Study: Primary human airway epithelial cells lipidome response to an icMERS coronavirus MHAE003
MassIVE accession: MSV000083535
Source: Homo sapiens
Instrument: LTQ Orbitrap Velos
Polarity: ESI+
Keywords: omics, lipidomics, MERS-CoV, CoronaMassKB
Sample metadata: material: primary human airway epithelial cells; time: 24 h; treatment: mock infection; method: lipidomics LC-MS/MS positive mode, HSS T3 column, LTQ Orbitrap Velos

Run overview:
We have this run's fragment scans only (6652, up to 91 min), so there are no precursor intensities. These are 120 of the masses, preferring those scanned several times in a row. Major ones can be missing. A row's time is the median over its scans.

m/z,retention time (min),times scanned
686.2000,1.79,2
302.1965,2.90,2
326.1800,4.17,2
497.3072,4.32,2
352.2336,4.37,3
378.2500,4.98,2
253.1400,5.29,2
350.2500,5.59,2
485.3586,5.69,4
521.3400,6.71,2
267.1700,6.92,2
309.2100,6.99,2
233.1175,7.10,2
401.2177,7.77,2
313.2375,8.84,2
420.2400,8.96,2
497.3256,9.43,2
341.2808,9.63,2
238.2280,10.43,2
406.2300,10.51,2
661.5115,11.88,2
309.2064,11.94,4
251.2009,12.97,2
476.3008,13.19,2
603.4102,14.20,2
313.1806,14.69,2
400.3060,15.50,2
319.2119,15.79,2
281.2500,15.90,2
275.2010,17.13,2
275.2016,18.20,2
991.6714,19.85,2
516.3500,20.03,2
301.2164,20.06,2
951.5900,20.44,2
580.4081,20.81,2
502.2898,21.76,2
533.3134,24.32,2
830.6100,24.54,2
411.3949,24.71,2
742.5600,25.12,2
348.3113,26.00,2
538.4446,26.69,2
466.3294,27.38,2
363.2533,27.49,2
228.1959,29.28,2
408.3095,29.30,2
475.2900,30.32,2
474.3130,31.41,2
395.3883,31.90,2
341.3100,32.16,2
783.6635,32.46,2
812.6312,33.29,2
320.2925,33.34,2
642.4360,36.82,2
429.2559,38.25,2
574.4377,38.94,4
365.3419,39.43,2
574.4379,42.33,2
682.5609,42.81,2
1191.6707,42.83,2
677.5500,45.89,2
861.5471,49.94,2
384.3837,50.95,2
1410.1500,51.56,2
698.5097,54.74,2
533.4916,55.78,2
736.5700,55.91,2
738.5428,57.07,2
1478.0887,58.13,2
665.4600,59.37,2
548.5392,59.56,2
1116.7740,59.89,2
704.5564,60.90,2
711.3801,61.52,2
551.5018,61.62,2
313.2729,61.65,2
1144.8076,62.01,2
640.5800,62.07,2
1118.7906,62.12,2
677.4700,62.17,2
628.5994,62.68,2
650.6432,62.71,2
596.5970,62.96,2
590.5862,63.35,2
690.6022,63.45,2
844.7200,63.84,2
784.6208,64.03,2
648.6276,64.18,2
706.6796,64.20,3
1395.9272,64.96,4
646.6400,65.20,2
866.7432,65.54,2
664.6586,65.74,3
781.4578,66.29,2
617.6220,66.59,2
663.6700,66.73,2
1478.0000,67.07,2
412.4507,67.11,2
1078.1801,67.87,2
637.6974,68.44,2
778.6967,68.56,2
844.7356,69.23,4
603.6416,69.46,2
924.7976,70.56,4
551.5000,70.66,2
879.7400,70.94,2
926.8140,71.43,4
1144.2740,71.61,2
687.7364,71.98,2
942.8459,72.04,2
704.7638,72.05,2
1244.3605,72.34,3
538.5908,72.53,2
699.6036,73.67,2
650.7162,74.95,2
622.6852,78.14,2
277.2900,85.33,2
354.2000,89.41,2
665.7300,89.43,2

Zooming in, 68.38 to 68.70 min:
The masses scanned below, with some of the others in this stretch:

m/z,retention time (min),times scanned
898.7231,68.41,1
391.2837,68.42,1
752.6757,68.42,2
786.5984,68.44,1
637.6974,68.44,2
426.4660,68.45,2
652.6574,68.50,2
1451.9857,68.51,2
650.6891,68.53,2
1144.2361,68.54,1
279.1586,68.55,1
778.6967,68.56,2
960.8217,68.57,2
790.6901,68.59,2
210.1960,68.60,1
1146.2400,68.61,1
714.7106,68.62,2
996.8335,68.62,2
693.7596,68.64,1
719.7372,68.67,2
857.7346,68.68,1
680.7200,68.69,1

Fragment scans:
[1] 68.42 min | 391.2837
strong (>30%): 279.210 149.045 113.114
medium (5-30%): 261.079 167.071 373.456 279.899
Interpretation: Reads as siloxane background ion. Confidence 0.95.

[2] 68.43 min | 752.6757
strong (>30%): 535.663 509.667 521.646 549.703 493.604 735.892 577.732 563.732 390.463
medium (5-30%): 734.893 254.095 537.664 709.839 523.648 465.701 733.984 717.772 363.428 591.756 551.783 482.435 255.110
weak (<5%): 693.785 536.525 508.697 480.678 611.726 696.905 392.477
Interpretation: Tentative composition C46H90NO6+.

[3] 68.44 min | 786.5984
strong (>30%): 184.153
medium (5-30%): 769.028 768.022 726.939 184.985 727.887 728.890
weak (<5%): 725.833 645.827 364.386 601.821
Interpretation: Tentative composition C44H85NO8P+. A better scan would help confirm this. Much of the strong signal is not assigned to this ion.

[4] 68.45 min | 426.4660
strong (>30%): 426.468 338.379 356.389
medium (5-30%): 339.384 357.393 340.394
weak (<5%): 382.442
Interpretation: Ion formula C28H60NO+; adduct and structure open. Confidence 0.98.
Peak formulas, by exact mass: 338.379 C23H48N+; 340.394 C23H50N+; 356.389 C23H50NO+; 382.442 C26H56N+; 426.468 precursor

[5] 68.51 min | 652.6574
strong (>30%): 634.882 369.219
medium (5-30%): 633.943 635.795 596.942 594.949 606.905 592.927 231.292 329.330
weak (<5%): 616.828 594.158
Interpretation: Ion formula C42H86NO3+; adduct and structure open. A better scan would help confirm this.

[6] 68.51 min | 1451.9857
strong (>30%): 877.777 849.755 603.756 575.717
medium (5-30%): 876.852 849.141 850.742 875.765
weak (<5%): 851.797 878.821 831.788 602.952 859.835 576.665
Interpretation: Tentative composition C79H146NaO17P2+. A better scan would help confirm this. Much of the strong signal is not assigned to this ion.

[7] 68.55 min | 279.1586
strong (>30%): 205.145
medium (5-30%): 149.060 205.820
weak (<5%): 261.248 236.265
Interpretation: Tentative composition C16H23O4+.

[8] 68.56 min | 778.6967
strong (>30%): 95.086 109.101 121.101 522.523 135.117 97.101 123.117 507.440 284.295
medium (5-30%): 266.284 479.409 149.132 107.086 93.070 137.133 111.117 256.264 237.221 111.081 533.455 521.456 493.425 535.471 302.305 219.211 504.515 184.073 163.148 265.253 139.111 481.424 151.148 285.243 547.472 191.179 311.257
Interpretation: Tentative composition C48H92NO6+. Confidence 0.79. Class: Glycerolipids.
Peak formulas, by exact mass: 93.070 C7H9+; 95.086 C7H11+; 97.101 C7H13+; 107.086 C8H11+; 109.101 C8H13+; 111.081 C7H11O+; 111.117 C8H15+; 121.101 C9H13+; 123.117 C9H15+; 135.117 C10H15+; 137.133 C10H17+; 139.111 C9H15O+; 149.132 C11H17+; 151.148 C11H19+; 163.148 C12H19+; 191.179 C14H23+; 219.211 C16H27+; 237.221 C16H29O+; 256.264 C16H34NO+; 265.253 C18H33O+; 266.284 C18H36N+; 284.295 C18H38NO+; 285.243 C17H33O3+; 302.305 C18H40NO2+; 311.257 C19H35O3+; 479.409 C30H55O4+; 481.424 C30H57O4+; 493.425 C31H57O4+; 504.515 C34H66NO+; 507.440 C32H59O4+; 521.456 C33H61O4+; 522.523 C34H68NO2+; 533.455 C34H61O4+; 535.471 C34H63O4+; 547.472 C35H63O4+

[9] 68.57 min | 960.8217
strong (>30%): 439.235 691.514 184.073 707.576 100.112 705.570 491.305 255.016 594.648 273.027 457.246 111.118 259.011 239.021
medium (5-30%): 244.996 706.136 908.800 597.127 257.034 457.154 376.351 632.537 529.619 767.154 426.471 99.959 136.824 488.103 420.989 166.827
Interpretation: Low-mass fragments fit 111.118 C8H15+, 100.112 C6H14N+.

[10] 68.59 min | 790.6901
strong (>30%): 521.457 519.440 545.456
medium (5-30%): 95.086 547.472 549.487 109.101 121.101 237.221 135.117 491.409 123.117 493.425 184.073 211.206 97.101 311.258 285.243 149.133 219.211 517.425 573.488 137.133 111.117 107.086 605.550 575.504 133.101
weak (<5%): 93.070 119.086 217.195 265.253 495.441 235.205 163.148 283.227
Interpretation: triacylglycerol; TG 46:3; C49H88O6; [M+NH4]+.
Peak formulas, by exact mass: 93.070 C7H9+; 95.086 C7H11+; 97.101 C7H13+; 107.086 C8H11+; 109.101 C8H13+; 111.117 C8H15+; 119.086 C9H11+; 121.101 C9H13+; 123.117 C9H15+; 133.101 C10H13+; 135.117 C10H15+; 137.133 C10H17+; 149.133 C11H17+; 211.206 C14H27O+; 217.195 C16H25+; 219.211 C16H27+; 235.205 C16H27O+; 237.221 C16H29O+; 265.253 C18H33O+; 285.243 C17H33O3+; 311.258 C19H35O3+; 491.409 C31H55O4+; 493.425 C31H57O4+; 495.441 C31H59O4+; 517.425 C33H57O4+; 519.440 C33H59O4+; 521.457 C33H61O4+; 545.456 C35H61O4+; 547.472 C35H63O4+; 549.487 C35H65O4+; 573.488 C37H65O4+; 575.504 C37H67O4+; 605.550 C39H73O4+

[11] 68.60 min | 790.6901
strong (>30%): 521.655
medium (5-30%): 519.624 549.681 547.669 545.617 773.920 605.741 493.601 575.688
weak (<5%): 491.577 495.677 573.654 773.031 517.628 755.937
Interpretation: Ion formula C49H92NO6+; adduct and structure open. A better scan would help confirm this.

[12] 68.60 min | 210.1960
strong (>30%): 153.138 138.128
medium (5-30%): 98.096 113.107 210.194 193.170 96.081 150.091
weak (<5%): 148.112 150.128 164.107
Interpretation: Ion C12H24N3+, likely [M+H]+ of C12H23N3; structure open. Confidence 0.85.
Peak formulas, by exact mass: 96.081 C6H10N+; 98.096 C6H12N+; 113.107 C6H13N2+; 138.128 C9H16N+; 150.128 C10H16N+; 153.138 C9H17N2+; 193.170 C12H21N2+; 210.194 precursor

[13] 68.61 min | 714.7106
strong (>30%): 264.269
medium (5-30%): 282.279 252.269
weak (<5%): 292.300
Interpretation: Ion formula C48H92NO2+; adduct and structure open. Confidence 0.99. Class: Sphingolipids.
Peak formulas, by exact mass: 252.269 C17H34N+; 264.269 C18H34N+; 282.279 C18H36NO+

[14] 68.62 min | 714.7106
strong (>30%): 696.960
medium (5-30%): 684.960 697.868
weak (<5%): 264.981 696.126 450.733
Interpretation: Ion formula C48H92NO2+; adduct and structure open. A better scan would help confirm this. Much of the strong signal is not assigned to this ion.

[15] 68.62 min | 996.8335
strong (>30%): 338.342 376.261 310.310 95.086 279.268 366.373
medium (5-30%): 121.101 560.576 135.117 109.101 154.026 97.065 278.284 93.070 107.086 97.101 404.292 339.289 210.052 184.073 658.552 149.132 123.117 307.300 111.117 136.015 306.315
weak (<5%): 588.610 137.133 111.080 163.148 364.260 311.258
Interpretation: Ion C59H115NO8P+, likely [M+H]+ of C59H114NO8P; structure open. Confidence 0.78.
Peak formulas, by exact mass: 93.070 C7H9+; 95.086 C7H11+; 97.065 C6H9O+; 97.101 C7H13+; 107.086 C8H11+; 109.101 C8H13+; 111.080 C7H11O+; 111.117 C8H15+; 121.101 C9H13+; 123.117 C9H15+; 135.117 C10H15+; 136.015 C3H7NO3P+; 137.133 C10H17+; 149.132 C11H17+; 154.026 C3H9NO4P+; 184.073 C5H15NO4P+; 210.052 C6H13NO5P+; 278.284 C19H36N+; 279.268 C19H35O+; 306.315 C21H40N+; 307.300 C21H39O+; 310.310 C20H40NO+; 338.342 C22H44NO+; 339.289 C21H39O3+; 366.373 C24H48NO+; 560.576 C38H74NO+; 588.610 C40H78NO+; 658.552 C38H77NO5P+
Possible structures for C59H114NO8P [M+H]+ (probability): CCCCCCCCC=CCCCCCCCC(=O)OC(COC=CCCCCCCCCCCCCCCCC)COP(=O)(O)OCCNC(=O)CCCCCCCCCCCCCCCCC: 0.21; other: 0.79

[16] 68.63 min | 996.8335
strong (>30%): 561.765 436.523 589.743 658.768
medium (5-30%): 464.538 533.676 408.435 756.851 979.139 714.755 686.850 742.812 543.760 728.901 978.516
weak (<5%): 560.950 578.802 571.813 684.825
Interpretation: Tentative composition C59H115NO8P+. A better scan would help confirm this.

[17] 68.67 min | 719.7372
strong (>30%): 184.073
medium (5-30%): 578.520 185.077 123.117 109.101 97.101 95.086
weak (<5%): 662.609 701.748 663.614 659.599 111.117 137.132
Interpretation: Low-mass fragments fit 123.117 C9H15+, 109.101 C8H13+, 97.101 C7H13+, 95.086 C7H11+.

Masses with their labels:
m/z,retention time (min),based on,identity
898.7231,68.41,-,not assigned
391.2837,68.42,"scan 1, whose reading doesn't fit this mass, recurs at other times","not assigned (perhaps background, or a peak's tail)"
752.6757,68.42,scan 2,tentatively C46H90NO6+
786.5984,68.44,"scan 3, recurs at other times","tentatively C44H85NO8P+ (the spectrum may be mixed) (perhaps background, or a peak's tail)"
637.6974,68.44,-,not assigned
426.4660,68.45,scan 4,C28H60NO+
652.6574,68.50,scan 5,probably C42H86NO3+
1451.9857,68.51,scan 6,tentatively C79H146NaO17P2+ (the spectrum may be mixed)
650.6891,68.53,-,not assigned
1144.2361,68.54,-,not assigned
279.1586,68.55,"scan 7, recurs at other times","tentatively C16H23O4+ (perhaps background, or a peak's tail)"
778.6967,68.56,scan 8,tentatively C48H92NO6+
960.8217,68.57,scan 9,not assigned
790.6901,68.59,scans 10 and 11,"TG 46:3, C49H88O6 [M+NH4]+"
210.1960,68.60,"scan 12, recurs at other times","probably C12H23N3 [M+H]+ (perhaps background, or a peak's tail)"
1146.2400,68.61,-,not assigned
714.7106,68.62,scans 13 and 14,C48H92NO2+
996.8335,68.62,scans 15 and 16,probably C59H114NO8P [M+H]+
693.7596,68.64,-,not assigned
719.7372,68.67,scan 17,not assigned
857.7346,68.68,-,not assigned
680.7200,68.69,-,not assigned